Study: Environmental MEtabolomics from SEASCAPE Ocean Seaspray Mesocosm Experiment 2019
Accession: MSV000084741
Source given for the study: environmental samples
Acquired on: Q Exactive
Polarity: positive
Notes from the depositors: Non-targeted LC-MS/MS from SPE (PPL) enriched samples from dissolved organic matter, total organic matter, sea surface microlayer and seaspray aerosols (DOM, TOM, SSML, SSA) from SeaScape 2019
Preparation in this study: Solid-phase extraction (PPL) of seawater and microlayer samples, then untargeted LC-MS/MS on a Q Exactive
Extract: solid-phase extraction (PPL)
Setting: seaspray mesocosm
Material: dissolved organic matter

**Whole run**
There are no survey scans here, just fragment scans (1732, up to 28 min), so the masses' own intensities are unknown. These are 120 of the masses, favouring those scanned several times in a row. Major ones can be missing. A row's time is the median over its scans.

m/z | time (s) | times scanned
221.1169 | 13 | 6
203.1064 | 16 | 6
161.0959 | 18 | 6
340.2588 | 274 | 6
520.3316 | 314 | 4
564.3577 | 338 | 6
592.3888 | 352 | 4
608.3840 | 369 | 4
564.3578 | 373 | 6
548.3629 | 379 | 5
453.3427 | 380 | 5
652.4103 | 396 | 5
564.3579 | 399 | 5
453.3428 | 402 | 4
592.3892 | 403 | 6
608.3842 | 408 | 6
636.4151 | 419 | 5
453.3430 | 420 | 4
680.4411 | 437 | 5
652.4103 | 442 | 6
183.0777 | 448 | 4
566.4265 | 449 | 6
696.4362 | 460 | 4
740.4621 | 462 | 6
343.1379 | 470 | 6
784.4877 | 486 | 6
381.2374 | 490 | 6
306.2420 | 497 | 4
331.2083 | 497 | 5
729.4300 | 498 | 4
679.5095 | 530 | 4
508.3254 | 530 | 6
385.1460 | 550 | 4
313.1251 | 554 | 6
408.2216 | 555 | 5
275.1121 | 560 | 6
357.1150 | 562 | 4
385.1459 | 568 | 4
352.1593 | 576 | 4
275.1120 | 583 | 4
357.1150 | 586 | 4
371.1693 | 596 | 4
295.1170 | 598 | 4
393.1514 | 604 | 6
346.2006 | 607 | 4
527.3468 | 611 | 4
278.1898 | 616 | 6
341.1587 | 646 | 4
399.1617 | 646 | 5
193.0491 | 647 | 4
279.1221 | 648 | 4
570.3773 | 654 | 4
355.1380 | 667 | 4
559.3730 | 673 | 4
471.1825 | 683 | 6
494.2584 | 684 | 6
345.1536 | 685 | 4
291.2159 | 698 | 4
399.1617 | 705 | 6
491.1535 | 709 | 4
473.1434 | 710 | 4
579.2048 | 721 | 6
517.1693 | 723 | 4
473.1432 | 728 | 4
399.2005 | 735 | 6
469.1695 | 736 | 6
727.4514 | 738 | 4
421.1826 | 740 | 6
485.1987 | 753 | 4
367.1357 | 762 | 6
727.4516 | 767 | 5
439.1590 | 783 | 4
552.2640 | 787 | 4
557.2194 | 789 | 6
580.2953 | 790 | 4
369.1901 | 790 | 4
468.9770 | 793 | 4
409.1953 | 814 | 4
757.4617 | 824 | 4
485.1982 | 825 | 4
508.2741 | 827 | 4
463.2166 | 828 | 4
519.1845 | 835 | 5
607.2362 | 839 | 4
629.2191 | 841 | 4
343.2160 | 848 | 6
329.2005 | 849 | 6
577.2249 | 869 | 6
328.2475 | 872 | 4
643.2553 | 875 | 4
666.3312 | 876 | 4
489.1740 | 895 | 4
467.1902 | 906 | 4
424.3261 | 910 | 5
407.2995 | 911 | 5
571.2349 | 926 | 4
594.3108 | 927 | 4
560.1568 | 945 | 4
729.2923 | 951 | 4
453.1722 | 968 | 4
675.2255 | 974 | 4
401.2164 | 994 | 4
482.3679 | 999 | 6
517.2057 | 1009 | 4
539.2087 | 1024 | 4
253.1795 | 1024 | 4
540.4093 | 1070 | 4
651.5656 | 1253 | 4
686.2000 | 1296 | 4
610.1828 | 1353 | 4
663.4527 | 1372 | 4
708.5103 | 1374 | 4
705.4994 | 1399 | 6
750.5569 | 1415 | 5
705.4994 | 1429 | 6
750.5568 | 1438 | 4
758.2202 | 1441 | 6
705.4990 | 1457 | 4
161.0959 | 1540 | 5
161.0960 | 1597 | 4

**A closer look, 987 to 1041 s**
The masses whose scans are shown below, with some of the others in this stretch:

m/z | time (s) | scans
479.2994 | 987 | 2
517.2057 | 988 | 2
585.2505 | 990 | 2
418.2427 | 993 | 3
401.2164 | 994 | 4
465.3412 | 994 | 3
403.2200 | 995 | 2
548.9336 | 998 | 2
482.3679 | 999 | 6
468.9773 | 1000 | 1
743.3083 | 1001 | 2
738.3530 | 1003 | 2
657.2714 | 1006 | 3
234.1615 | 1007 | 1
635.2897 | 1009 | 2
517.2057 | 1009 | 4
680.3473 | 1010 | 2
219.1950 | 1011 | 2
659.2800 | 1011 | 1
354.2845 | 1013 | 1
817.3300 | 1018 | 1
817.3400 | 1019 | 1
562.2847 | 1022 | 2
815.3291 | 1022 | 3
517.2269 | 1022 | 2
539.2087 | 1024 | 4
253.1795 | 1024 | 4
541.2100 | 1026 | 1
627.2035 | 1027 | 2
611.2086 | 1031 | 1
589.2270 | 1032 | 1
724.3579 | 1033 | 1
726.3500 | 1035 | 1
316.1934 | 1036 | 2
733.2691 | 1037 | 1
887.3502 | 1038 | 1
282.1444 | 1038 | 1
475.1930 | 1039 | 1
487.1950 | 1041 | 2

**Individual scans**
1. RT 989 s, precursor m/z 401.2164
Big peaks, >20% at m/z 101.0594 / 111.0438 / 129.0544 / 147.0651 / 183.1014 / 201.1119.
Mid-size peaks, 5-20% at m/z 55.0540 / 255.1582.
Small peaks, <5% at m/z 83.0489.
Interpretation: Peaks explained: 201.1119 C10H17O4+, 183.1014 C10H15O3+, 147.0651 C6H11O4+, 129.0544 C6H9O3+, 111.0438 C6H7O2+, 101.0594 C5H9O2+. Composition C20H33O8+; not identified further. Class: Carboxylic acids and derivatives.

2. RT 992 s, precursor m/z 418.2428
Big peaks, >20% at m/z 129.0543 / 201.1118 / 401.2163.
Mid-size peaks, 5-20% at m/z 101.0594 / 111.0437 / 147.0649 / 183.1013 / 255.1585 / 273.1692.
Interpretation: Composition C20H36NO8+; not identified further.

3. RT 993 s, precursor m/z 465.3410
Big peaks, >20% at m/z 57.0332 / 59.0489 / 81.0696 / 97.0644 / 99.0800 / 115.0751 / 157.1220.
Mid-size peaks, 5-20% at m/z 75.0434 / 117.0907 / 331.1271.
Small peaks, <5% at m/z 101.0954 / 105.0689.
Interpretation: Fragments: 115.0751 C6H11O2+, 57.0332 C3H5O+. Likely formula C24H48O8 ([M+H]+, ion C24H49O8+). Class: Organooxygen compounds.
Structure candidates, most likely first: C=CCOCC(C)OCC(C)OCC(C)OCC(C)OCC(C)OCC(C)OCC(C)O as [M+H]+ (in silico): 0.16 | PPG (8), CC(O)COC(C)COC(C)COC(C)COC(C)COC(C)COC(C)COC(C)CO as [M+H-H2O]+: 0.10 | something else: 0.74

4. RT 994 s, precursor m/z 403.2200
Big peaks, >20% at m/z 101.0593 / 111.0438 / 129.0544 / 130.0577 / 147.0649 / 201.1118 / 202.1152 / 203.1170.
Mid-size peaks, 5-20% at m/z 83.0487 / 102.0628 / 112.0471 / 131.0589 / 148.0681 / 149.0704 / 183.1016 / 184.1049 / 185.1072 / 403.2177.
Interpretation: Reads as magnesium adduct ion (MgC16H35N4O4S+).

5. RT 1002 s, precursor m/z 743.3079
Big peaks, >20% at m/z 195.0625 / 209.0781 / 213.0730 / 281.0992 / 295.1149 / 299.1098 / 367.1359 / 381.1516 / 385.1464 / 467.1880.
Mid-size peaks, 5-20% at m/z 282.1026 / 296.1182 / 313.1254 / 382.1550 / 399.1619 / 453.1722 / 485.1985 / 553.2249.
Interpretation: Likely formula C33H52O17 ([M+Na]+, ion C33H52NaO17+). Class: Carboxylic acids and derivatives.
Structure candidates for C33H52O17 [M+Na]+, most likely first: COC(=O)CC(C)OC(=O)CC(C)OC(=O)CC(C)OC(=O)CC(C)OC(=O)CC(C)OC(=O)CC(C)OC(=O)CC(C)OC(=O)CC(C)O (in silico): 0.16 | something else: 0.84

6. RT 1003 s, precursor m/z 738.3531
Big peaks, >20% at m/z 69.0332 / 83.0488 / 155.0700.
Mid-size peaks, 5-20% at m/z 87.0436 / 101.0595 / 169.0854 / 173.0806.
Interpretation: Comes out with scan 5, and together they fit one molecule, C33H52O17, as [M+Na]+ there and [M+NH4]+ here. The ion is then C33H56NO17+.
Structure candidates for C33H52O17 [M+NH4]+, most likely first: COC(=O)CC(C)OC(=O)CC(C)OC(=O)CC(C)OC(=O)CC(C)OC(=O)CC(C)OC(=O)CC(C)OC(=O)CC(C)OC(=O)CC(C)O (in silico): 0.20 | something else: 0.80

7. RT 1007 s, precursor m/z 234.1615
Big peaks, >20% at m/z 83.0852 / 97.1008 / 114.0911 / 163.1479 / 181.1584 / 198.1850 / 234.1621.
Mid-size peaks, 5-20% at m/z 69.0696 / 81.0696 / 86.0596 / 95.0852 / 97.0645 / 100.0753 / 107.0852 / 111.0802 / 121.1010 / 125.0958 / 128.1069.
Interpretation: Mass differences fit HCl to 198.1850. Fragment formulas: 198.1850 C12H24NO+, 97.1008 C7H13+, 83.0852 C6H11+. Tentative composition C12H25ClNO+.

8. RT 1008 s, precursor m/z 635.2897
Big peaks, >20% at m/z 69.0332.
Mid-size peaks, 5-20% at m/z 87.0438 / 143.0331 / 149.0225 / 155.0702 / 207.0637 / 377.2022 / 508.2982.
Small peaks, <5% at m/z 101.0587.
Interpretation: Tentative composition C29H47O15+. This ion alone may not settle the call.

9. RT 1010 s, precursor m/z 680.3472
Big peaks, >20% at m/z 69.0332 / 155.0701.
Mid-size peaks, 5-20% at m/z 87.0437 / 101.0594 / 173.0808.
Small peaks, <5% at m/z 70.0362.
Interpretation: Likely formula C31H50O15 ([M+NH4]+, ion C31H54NO15+). Class: Carboxylic acids and derivatives.
Structure candidates for C31H50O15 [M+NH4]+, most likely first: CCOC(=O)CC(C)OC(=O)CC(C)OC(=O)CC(C)OC(=O)CC(C)OC(=O)CC(C)OC(=O)CC(C)OC(=O)CC(C)OC (in silico): 0.13 | CC(O)CC(=O)OC(C)CC(=O)OC(C)CC(=O)OC(C)CC(=O)OC(C)CC(=O)OC(C)CC(=O)OC(C)CC(=O)OC(C)C (in silico): 0.10 | something else: 0.77

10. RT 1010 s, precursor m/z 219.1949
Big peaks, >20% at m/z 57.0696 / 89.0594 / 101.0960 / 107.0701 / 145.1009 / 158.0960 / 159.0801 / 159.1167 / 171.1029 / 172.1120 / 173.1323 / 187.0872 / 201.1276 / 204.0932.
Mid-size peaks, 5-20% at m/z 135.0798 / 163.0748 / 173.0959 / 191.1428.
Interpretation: Tentative composition C12H27O3+.

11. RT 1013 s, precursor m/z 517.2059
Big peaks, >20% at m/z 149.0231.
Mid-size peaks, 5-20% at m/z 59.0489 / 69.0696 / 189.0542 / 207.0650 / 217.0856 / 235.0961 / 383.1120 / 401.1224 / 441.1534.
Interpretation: Fragment formulas: 383.1120 C21H19O7+, 235.0961 C13H15O4+, 189.0542 C11H9O3+, 149.0231 C8H5O3+. Tentative composition C27H33O10+.

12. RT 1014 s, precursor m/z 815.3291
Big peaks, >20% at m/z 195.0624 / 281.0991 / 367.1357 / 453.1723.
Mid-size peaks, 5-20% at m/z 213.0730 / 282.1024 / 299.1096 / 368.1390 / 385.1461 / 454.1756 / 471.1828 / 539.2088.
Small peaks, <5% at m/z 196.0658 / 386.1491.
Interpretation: Fragments: 453.1723 C20H30NaO10+, 367.1357 C16H24NaO8+, 281.0991 C12H18NaO6+, 195.0624 C8H12NaO4+. [M+Na]+ of C36H56O19, probably CC(O)CC(=O)OC(C)CC(=O)OC(C)CC(=O)OC(C)CC(=O)OC(C)CC(=O)OC(C)CC(=O)OC(C)CC(=O)OC(C)CC(=O)OC(C)CC(=O)O. Class: Carboxylic acids and derivatives.
Structure candidates for C36H56O19 [M+Na]+, most likely first: CC(O)CC(=O)OC(C)CC(=O)OC(C)CC(=O)OC(C)CC(=O)OC(C)CC(=O)OC(C)CC(=O)OC(C)CC(=O)OC(C)CC(=O)OC(C)CC(=O)O: 0.78 | something else: 0.22

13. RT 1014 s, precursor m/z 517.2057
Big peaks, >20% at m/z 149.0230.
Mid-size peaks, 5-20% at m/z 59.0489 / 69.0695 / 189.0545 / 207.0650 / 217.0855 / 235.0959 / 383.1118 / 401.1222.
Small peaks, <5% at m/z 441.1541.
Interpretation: Tentative composition C27H33O10+.

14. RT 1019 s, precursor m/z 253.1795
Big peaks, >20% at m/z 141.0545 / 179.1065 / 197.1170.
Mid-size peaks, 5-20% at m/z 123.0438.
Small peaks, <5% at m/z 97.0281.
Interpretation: Likely formula C15H24O3 ([M+H]+, ion C15H25O3+).
Structure candidates for C15H24O3 [M+H]+, most likely first: 5,7-ditert-butyl-8-oxabicyclo[3.2.1]octane-3,6-dione, CC(C)(C)C1C(=O)C2(C(C)(C)C)CC(=O)CC1O2: 0.09 | CC(C)(C)CC(=O)C=CC=CC(=O)OC(C)(C)C (in silico): 0.04 | something else: 0.87

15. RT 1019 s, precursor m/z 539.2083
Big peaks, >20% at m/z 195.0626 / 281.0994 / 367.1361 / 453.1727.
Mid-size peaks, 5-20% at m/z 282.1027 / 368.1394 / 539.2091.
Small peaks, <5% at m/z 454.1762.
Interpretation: Composition C24H36NaO12+; not identified further.

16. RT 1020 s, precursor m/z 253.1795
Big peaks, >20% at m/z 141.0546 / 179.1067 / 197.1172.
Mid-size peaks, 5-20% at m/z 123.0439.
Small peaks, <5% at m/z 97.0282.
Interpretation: Likely formula C15H24O3 ([M+H]+, ion C15H25O3+).
Structure candidates for C15H24O3 [M+H]+, most likely first: 5,7-ditert-butyl-8-oxabicyclo[3.2.1]octane-3,6-dione, CC(C)(C)C1C(=O)C2(C(C)(C)C)CC(=O)CC1O2: 0.09 | CC(C)(C)CC(=O)C=CC=CC(=O)OC(C)(C)C (in silico): 0.04 | something else: 0.87

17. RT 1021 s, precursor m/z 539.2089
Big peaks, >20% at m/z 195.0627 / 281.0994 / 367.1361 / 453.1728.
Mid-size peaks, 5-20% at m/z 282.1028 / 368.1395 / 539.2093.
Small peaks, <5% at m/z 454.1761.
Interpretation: Composition C24H36NaO12+; not identified further.

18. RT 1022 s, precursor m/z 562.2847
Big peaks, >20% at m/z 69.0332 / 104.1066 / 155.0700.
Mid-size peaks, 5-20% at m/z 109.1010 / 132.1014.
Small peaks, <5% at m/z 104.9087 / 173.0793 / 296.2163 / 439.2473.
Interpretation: Low-mass fragments fit 155.0700 C8H11O3+, 132.1014 C6H14NO2+, 109.1010 C8H13+, 104.1066 C5H14NO+, 69.0332 C4H5O+. Formula: undetermined. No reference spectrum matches.

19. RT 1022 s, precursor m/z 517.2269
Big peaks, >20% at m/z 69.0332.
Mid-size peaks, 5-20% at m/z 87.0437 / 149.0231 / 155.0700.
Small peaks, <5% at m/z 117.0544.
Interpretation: Tentative composition C24H37O12+.
Structure candidates, most likely first: CC1CC(=O)OC(C)CC(=O)OC(C)CC(=O)OC(C)CC(=O)OC(C)CC(=O)OC(C)CC(=O)O1 as [M+H]+: 0.27 | CC(O)CC(=O)OC(C)CC(=O)OC(C)CC(=O)OC(C)CC(=O)OC(C)CC(=O)OC(C)CC(=O)O as [M+H-H2O]+: 0.13 | 3-(3-but-3-enoyloxybutanoyloxy)butanoic acid, C=CCC(=O)OC(C)CC(=O)OC(C)CC(=O)O as [2M+H]+: 0.06 | C=C(C)C(=O)OCC(C)C(=O)OCC(C)C(=O)O as [2M+H]+: 0.03 | something else: 0.51

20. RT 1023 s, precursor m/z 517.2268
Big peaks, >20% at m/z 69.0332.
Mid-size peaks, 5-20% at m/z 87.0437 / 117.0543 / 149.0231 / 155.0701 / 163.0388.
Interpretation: Tentative composition C24H37O12+.
Structure candidates, most likely first: CC1CC(=O)OC(C)CC(=O)OC(C)CC(=O)OC(C)CC(=O)OC(C)CC(=O)OC(C)CC(=O)O1 as [M+H]+: 0.27 | CC(O)CC(=O)OC(C)CC(=O)OC(C)CC(=O)OC(C)CC(=O)OC(C)CC(=O)OC(C)CC(=O)O as [M+H-H2O]+: 0.13 | 3-(3-but-3-enoyloxybutanoyloxy)butanoic acid, C=CCC(=O)OC(C)CC(=O)OC(C)CC(=O)O as [2M+H]+: 0.06 | C=C(C)C(=O)OCC(C)C(=O)OCC(C)C(=O)O as [2M+H]+: 0.03 | something else: 0.51

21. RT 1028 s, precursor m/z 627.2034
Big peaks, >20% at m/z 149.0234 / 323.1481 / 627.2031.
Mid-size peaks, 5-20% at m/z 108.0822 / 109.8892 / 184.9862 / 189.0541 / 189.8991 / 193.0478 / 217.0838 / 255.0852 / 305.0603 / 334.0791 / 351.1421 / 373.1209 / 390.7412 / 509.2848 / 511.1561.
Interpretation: Assigned product ions: 323.1481 C17H23O6+, 217.0838 C11H14NaO3+, 149.0234 C8H5O3+. Tentative composition C30H36NaO13+.

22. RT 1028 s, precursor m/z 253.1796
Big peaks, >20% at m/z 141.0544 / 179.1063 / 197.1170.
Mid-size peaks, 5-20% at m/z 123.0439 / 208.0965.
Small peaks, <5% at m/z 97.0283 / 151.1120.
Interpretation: Likely formula C15H24O3 ([M+H]+, ion C15H25O3+).
Structure candidates for C15H24O3 [M+H]+, most likely first: 5,7-ditert-butyl-8-oxabicyclo[3.2.1]octane-3,6-dione, CC(C)(C)C1C(=O)C2(C(C)(C)C)CC(=O)CC1O2: 0.09 | CC(C)(C)CC(=O)C=CC=CC(=O)OC(C)(C)C (in silico): 0.04 | something else: 0.87

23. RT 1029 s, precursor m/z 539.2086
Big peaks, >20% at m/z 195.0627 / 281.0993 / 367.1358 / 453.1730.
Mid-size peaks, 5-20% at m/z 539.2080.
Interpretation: Fragments: 367.1358 C16H24NaO8+, 281.0993 C12H18NaO6+, 195.0627 C8H12NaO4+. Composition C24H36NaO12+; not identified further.

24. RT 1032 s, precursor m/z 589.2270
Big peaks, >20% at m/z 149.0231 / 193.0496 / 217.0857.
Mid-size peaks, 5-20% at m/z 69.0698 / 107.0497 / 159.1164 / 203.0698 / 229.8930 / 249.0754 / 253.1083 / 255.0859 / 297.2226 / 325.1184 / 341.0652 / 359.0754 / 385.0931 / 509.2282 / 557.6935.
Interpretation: Likely formula C30H36O12 ([M+H]+, ion C30H37O12+).

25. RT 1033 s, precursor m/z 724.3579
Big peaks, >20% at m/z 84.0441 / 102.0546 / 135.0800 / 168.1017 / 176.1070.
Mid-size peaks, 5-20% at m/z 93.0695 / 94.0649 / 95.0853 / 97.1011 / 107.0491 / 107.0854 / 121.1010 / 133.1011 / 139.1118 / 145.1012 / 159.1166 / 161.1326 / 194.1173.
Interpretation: Low-mass fragments fit 168.1017 C9H14NO2+, 135.0800 C9H11O+, 102.0546 C4H8NO2+, 94.0649 C6H8N+, 84.0441 C4H6NO+. Candidate ion formulas, none certain: C29H58NO19+, score 0.68. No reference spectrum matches.

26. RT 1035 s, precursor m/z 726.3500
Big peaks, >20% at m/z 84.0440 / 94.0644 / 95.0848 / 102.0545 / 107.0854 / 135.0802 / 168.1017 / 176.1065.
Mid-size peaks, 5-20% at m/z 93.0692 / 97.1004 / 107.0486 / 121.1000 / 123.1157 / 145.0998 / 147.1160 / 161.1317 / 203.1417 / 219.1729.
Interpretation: Low-mass fragments fit 168.1017 C9H14NO2+, 135.0802 C9H11O+, 107.0854 C8H11+, 102.0545 C4H8NO2+, 84.0440 C4H6NO+. Formula: undetermined. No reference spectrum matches.

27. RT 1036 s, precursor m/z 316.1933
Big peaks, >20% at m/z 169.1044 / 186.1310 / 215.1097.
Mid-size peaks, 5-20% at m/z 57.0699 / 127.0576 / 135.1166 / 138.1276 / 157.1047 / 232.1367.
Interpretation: Peaks explained: 215.1097 C11H19O2S+, 186.1310 C10H20NS+, 169.1044 C10H17S+. Likely formula C16H29NO3S ([M+H]+, ion C16H30NO3S+).

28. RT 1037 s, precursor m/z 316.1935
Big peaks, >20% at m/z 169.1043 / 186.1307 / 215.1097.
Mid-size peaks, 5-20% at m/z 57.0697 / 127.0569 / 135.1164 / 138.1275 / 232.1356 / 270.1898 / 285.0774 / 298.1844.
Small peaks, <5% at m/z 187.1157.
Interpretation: Likely formula C16H29NO3S ([M+H]+, ion C16H30NO3S+).

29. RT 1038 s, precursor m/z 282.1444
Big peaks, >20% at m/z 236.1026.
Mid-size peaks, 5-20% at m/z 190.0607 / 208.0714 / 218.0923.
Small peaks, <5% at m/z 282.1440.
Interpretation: Mass differences fit C2H6O to 236.1026. Tentatively CCOC(=O)C(=CNc1cc(C)nn1C)C(=O)OCC (C13H19N3O4, [M+H]+).
Structure candidates for C13H19N3O4 [M+H]+, most likely first: CCOC(=O)C(=CNc1cc(C)nn1C)C(=O)OCC: 0.52 | CCOC(=O)C(=CNc1ccnn1CC)C(=O)OCC: 0.06 | CCOC(=O)Nc1cc(NC(=O)OCC)c(C)nc1C: 0.05 | something else: 0.37

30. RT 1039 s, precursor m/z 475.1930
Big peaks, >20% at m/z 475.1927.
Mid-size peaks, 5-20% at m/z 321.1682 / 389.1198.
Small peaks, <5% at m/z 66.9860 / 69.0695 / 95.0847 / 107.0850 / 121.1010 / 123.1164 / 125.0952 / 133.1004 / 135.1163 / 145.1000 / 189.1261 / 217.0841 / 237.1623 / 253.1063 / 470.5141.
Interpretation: Tentative composition C23H32NaO9+. A better scan would help confirm this.

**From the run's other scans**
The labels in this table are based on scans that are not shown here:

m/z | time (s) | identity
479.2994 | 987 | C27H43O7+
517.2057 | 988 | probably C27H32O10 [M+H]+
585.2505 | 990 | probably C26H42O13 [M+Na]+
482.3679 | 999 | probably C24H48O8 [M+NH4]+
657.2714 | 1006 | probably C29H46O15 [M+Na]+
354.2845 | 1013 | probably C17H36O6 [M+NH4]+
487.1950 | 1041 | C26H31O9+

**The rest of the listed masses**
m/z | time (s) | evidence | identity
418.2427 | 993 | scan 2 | C20H36NO8+
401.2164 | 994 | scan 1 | C20H33O8+
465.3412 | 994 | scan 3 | probably C24H48O8 [M+H]+
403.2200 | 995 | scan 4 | probably a magnesium adduct ion
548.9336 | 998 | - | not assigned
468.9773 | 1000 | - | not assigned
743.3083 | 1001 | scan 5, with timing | probably [M+Na]+ of the molecule that gives 738.3530 (C33H52O17)
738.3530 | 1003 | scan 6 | probably C33H52O17 [M+NH4]+
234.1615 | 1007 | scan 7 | tentatively C12H25ClNO+
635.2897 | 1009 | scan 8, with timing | probably [M+H]+ of the molecule that gives 657.2714 (C29H46O15)
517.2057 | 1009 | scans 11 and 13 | tentatively C27H33O10+
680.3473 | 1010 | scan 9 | probably C31H50O15 [M+NH4]+
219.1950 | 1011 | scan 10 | tentatively C12H27O3+
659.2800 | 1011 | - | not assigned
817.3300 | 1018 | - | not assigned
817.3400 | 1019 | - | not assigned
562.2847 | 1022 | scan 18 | not assigned
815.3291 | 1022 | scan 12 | likely CC(O)CC(=O)OC(C)CC(=O)OC(C)CC(=O)OC(C)CC(=O)OC(C)CC(=O)OC(C)CC(=O)OC(C)CC(=O)OC(C)CC(=O)OC(C)CC(=O)O, C36H56O19 [M+Na]+, usually a lab contaminant
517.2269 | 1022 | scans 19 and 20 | tentatively C24H37O12+
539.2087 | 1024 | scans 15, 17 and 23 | C24H36NaO12+
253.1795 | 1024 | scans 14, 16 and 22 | probably C15H24O3 [M+H]+
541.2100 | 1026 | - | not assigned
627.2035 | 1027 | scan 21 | tentatively C30H36NaO13+
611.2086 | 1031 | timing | probably [M+Na]+ of the molecule that gives 589.2270 (C30H36O12)
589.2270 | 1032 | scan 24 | probably C30H36O12 [M+H]+
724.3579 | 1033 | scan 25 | not assigned
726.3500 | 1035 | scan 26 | not assigned
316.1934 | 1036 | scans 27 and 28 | probably C16H29NO3S [M+H]+
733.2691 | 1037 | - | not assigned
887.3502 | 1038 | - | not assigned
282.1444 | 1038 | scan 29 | tentatively CCOC(=O)C(=CNc1cc(C)nn1C)C(=O)OCC, C13H19N3O4 [M+H]+
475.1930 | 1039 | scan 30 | tentatively C23H32NaO9+

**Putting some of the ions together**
- At 1003 s, 2 masses probably come from one molecule, C33H52O17: 738.3530 [M+NH4]+ and 743.3083 [M+Na]+.
- At 1006 s, 2 masses probably come from one molecule, C29H46O15: 657.2714 [M+Na]+ and 635.2897 [M+H]+.
- At 1032 s, 2 masses probably come from one molecule, C30H36O12: 589.2270 [M+H]+ and 611.2086 [M+Na]+.